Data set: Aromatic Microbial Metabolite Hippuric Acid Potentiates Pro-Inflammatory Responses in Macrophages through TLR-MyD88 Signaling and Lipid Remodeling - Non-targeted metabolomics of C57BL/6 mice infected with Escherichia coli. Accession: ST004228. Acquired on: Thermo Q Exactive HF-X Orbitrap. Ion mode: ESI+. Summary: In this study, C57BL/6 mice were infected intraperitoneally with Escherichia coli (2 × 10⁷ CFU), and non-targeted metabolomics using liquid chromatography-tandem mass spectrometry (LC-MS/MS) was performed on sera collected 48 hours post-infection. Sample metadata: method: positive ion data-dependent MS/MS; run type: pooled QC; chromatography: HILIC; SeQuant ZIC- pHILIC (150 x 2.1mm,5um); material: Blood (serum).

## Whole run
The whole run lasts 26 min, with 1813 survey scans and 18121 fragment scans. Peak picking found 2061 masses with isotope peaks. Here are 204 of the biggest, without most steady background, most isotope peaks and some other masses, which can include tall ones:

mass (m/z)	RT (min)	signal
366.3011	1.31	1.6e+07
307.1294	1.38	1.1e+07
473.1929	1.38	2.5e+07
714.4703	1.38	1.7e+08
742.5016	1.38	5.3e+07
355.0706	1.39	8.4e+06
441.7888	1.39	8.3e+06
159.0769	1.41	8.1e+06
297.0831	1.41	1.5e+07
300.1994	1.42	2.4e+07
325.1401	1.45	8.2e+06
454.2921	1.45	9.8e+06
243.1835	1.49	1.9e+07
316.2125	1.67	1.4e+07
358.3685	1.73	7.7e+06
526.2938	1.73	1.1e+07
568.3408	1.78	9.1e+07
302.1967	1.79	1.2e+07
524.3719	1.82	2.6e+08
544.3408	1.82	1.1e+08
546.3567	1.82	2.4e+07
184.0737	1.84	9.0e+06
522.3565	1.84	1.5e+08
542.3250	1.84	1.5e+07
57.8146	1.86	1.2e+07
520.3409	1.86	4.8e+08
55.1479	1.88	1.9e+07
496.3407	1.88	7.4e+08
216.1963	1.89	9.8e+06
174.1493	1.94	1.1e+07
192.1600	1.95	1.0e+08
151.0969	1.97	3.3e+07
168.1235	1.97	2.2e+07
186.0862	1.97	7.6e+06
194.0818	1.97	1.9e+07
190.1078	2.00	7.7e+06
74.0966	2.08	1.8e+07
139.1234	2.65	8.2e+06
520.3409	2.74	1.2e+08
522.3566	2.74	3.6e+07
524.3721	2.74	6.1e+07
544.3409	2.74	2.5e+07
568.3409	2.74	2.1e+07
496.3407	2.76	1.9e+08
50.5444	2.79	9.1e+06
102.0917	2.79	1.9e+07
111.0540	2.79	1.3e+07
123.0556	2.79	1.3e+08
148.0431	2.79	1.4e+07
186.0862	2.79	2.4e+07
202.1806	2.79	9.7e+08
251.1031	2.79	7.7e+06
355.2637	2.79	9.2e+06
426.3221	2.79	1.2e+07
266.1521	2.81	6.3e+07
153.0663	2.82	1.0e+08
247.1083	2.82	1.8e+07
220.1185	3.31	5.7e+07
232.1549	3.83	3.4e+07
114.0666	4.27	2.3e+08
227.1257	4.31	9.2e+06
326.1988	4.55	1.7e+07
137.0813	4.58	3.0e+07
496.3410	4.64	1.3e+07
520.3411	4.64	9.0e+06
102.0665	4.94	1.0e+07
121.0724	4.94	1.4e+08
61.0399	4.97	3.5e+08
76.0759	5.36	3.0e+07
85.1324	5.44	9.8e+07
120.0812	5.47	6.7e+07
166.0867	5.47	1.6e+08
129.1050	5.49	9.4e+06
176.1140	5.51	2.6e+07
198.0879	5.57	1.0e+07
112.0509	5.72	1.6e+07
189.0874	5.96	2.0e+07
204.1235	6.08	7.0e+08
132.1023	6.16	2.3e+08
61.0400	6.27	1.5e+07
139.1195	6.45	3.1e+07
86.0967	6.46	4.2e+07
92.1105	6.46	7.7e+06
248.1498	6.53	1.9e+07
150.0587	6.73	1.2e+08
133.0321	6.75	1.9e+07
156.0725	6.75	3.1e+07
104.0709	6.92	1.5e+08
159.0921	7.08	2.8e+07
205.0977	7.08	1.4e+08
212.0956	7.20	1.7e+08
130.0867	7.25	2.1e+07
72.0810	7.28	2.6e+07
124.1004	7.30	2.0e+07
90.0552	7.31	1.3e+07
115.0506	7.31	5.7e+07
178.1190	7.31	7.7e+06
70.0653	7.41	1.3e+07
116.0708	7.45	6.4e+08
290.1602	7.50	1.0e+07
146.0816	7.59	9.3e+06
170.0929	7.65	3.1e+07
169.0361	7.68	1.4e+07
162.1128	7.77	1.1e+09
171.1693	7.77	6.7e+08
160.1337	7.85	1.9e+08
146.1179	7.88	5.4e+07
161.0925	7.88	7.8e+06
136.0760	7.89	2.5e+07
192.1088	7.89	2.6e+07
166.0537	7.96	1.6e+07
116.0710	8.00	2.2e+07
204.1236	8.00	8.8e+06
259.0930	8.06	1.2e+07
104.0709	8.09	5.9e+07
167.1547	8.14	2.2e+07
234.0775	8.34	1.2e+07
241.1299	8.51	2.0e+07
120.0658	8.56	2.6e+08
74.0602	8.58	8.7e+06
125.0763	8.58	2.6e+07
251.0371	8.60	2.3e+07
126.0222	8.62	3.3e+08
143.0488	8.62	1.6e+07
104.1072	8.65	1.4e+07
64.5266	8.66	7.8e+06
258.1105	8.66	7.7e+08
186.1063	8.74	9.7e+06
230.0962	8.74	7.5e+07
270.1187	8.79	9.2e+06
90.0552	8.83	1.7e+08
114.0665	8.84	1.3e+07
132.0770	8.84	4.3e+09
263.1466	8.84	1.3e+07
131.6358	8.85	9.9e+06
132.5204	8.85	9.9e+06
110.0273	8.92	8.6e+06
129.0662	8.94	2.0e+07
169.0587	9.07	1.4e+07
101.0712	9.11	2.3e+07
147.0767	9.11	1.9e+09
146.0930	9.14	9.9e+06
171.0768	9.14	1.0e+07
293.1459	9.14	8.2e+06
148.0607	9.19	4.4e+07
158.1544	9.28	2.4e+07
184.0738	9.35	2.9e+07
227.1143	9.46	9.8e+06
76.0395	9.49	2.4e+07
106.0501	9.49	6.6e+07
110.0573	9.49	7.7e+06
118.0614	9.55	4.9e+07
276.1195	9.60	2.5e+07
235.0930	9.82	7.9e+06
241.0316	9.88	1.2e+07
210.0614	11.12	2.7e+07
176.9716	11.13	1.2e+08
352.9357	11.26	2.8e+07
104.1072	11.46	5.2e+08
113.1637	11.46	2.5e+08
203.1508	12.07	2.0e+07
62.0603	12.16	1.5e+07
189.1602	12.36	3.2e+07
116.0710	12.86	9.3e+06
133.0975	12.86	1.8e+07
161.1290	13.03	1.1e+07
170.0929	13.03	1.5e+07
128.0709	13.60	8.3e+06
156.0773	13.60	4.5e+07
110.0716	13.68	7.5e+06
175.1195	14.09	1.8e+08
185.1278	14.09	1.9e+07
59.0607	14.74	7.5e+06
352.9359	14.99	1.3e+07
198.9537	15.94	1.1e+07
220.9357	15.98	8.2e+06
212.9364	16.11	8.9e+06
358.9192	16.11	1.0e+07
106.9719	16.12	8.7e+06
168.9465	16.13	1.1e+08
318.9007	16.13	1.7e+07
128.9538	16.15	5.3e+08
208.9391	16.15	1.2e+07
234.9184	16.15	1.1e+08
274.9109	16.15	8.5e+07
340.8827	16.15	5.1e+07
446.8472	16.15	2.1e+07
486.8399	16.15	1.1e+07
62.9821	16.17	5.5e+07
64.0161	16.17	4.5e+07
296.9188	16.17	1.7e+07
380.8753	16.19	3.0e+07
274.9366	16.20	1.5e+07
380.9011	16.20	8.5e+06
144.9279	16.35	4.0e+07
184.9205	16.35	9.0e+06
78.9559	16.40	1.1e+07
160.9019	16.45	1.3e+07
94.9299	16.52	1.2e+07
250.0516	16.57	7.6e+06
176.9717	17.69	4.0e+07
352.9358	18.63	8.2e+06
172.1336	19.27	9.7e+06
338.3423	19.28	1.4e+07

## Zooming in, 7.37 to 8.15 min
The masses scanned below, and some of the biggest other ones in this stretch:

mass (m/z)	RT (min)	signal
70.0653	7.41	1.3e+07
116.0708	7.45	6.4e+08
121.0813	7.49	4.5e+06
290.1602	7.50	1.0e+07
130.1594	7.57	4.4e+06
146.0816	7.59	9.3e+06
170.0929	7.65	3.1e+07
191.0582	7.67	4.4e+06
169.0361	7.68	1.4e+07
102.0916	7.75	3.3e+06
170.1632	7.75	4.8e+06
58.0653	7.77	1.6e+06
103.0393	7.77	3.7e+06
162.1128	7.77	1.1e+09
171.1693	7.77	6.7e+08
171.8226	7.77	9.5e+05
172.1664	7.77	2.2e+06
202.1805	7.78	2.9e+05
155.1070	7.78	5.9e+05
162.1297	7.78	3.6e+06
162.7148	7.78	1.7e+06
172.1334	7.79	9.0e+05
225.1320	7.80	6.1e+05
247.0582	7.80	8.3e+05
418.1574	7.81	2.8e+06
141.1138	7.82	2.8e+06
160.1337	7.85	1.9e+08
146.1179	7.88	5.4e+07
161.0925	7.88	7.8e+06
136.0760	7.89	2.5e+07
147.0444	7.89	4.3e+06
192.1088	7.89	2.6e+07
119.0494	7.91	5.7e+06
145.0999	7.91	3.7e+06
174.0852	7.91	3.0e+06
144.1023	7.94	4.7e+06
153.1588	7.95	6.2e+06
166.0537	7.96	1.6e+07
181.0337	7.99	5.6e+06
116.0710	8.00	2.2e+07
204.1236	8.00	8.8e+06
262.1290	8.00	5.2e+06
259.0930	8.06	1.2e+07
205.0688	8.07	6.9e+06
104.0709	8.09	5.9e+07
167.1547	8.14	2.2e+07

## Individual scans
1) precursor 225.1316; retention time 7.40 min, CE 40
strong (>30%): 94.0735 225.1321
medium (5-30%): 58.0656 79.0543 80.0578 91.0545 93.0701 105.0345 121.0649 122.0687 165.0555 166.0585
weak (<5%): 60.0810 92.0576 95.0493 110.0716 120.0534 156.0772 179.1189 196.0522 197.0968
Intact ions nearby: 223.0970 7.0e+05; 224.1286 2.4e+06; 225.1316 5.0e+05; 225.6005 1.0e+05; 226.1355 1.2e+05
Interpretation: The ion is C12H18NO3+. What was isolated is the M+1 isotope of that ion.

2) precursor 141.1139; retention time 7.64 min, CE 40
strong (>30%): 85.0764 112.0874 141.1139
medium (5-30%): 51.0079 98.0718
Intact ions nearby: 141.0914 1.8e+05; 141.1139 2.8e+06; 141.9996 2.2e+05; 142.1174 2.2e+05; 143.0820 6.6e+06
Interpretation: Likely Methenamine, C1N2CN3CN1CN(C2)C3 or a close isomer (C6H12N4, [M+H]+).
Candidates for C6H12N4 [M+H]+, with the chance of each: 0.15 Methenamine, C1N2CN3CN1CN(C2)C3; 0.85 none of these

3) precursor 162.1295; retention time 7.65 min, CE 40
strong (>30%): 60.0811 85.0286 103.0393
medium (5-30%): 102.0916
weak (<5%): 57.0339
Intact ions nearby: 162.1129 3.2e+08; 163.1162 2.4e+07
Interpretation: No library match. No formula scored well. By mass alone: 60.0811 C3H10N+. The spectrum may be mixed.

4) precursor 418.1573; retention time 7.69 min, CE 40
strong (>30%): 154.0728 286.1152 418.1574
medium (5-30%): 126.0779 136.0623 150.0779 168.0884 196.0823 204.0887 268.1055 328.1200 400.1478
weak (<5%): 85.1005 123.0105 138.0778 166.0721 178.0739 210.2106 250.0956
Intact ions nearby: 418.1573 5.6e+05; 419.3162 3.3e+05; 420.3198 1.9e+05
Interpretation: Ion C15H24N5O9+, likely [M+H]+ of C15H23N5O9; structure open.

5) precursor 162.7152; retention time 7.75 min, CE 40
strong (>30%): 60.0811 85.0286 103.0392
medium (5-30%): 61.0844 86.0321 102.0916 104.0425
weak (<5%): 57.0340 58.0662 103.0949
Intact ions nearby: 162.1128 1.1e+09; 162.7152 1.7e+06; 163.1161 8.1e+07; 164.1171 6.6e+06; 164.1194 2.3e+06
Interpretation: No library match. No formula scored well. The spectrum may be mixed.

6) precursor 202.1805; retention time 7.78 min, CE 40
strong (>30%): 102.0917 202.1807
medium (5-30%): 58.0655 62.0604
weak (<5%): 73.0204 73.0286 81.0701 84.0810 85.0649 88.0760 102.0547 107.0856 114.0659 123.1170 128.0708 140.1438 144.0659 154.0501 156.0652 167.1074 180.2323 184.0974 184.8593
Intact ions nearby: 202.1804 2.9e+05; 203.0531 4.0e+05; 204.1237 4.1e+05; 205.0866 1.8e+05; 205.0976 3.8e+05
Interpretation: C11H23NO2, [M+H]+: 4-Hydroxy-1-(2-hydroxyethyl)-2,2,6,6-tetramethylpiperidine or an isomer (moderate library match). OCCN1C(C)(C)CC(O)CC1(C)C

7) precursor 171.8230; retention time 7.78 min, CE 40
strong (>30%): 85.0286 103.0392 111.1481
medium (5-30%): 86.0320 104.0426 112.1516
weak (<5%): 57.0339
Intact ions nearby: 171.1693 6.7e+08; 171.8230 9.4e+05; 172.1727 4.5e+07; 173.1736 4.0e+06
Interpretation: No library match. No formula scored well. The spectrum may be mixed.

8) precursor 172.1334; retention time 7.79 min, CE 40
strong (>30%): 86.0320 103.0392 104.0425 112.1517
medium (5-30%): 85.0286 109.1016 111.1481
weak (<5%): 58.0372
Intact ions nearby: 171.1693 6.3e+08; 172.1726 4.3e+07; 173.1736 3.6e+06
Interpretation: Ion formula probably C9H18NO2+. The spectrum may be mixed.

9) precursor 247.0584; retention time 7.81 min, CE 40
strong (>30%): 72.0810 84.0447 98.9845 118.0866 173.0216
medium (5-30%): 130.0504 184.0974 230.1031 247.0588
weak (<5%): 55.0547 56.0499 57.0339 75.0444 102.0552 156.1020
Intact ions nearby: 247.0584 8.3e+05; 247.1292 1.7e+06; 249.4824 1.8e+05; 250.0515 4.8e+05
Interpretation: [M+H]+ of C6H15O8P; best candidate, uncertain: glycero-3-phospho-(1'-glycerol), O=P(O)(OCC(O)CO)OCC(O)CO. Much of the strong signal is not assigned to this ion. The spectrum may be mixed.

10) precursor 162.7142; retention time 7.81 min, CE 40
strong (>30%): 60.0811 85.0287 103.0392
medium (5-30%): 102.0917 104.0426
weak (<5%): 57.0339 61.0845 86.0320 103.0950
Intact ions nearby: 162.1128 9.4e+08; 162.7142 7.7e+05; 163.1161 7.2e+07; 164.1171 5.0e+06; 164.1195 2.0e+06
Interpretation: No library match. No formula scored well. The spectrum may be mixed.

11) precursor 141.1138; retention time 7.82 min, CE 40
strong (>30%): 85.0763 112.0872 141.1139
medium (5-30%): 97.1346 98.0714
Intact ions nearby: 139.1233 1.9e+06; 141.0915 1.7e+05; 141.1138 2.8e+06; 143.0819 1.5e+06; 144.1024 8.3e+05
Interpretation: Likely Methenamine, C1N2CN3CN1CN(C2)C3 or a close isomer (C6H12N4, [M+H]+).
Candidates for C6H12N4 [M+H]+, with the chance of each: 0.15 Methenamine, C1N2CN3CN1CN(C2)C3; 0.85 none of these

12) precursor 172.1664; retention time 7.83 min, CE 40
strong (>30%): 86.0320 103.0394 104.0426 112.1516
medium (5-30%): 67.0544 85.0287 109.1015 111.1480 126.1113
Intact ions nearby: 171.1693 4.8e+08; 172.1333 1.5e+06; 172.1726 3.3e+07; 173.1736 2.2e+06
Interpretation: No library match. No formula scored well. The spectrum may be mixed.

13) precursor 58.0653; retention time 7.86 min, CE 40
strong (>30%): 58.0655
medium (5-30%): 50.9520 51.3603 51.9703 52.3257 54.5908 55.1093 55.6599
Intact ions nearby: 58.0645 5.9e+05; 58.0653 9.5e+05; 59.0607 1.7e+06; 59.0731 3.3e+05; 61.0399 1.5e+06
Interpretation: The ion is C3H8N+. May be an in-source fragment.

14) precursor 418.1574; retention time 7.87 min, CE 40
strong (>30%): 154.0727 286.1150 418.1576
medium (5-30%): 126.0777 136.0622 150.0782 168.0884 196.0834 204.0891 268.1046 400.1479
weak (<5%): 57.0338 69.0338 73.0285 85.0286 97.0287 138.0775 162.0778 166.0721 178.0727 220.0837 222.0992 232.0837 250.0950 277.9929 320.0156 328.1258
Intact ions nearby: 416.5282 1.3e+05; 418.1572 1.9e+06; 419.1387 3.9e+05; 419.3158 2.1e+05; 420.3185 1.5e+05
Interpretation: Ion C15H24N5O9+, likely [M+H]+ of C15H23N5O9; structure open.

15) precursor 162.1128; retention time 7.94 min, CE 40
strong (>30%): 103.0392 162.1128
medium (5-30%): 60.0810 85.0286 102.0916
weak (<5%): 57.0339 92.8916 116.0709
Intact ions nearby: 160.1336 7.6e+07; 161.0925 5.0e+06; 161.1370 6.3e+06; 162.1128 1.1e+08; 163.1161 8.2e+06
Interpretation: The ion is C7H16NO3+.

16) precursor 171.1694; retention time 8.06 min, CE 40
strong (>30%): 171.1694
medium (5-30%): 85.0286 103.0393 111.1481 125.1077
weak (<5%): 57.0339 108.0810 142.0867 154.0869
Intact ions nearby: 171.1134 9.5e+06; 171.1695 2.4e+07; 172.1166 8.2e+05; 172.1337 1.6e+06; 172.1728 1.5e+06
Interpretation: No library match. No formula scored well. Precursor loses C2H4O2 to 111.1481.

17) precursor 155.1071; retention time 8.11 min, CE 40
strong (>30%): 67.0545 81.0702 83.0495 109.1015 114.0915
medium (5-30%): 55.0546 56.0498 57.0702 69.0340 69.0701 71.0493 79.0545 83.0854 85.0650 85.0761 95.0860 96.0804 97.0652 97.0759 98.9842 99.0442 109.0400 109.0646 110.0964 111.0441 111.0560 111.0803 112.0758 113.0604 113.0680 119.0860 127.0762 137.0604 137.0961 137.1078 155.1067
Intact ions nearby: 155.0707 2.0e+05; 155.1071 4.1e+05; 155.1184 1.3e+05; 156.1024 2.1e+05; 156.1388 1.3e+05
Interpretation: Ion C9H15O2+, likely [M+H]+ of C9H14O2; structure open.

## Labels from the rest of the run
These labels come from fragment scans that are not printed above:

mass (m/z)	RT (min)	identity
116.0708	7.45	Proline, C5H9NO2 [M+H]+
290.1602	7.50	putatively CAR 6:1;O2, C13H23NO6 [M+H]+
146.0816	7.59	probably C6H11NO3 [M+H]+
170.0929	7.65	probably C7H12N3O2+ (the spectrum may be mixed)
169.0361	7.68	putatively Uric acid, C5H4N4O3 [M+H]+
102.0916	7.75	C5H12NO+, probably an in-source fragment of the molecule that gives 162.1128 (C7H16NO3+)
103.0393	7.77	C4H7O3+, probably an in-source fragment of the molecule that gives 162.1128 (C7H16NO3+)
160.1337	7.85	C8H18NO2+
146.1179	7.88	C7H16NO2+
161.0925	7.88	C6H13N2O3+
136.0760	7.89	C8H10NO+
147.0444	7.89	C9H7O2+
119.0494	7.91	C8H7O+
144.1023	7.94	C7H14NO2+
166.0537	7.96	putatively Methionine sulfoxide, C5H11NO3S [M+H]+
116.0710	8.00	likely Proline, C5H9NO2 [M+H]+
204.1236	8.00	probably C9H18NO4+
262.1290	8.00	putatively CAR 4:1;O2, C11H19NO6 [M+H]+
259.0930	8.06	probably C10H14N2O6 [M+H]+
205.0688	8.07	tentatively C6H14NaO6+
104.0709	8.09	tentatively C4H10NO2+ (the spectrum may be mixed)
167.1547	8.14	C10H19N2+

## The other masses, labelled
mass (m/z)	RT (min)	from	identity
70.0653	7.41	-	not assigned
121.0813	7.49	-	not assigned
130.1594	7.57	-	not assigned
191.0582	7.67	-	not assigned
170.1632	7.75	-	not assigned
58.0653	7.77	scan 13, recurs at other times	probably C3H8N+ (perhaps background, or a peak's tail)
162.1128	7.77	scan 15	C7H16NO3+
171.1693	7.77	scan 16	not assigned
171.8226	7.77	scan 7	not assigned
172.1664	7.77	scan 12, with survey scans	probably an isotope peak of 171.1693
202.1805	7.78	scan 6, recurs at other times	tentatively 4-Hydroxy-1-(2-hydroxyethyl)-2,2,6,6-tetramethylpiperidine or an isomer, C11H23NO2 [M+H]+, usually a lab contaminant (perhaps background, or a peak's tail)
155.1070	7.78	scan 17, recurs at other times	probably C9H14O2 [M+H]+ (perhaps background, or a peak's tail)
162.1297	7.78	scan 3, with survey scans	probably an isotope peak of 160.1337
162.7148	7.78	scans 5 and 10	not assigned
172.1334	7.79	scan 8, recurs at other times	tentatively C9H18NO2+ (the spectrum may be mixed) (perhaps background, or a peak's tail)
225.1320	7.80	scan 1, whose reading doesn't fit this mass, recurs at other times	not assigned (perhaps background, or a peak's tail)
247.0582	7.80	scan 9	tentatively glycero-3-phospho-(1'-glycerol), C6H15O8P [M+H]+ (the spectrum may be mixed)
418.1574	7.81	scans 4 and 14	probably C15H23N5O9 [M+H]+
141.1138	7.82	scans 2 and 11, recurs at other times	likely Methenamine or an isomer, C6H12N4 [M+H]+, usually a lab contaminant (perhaps background, or a peak's tail)
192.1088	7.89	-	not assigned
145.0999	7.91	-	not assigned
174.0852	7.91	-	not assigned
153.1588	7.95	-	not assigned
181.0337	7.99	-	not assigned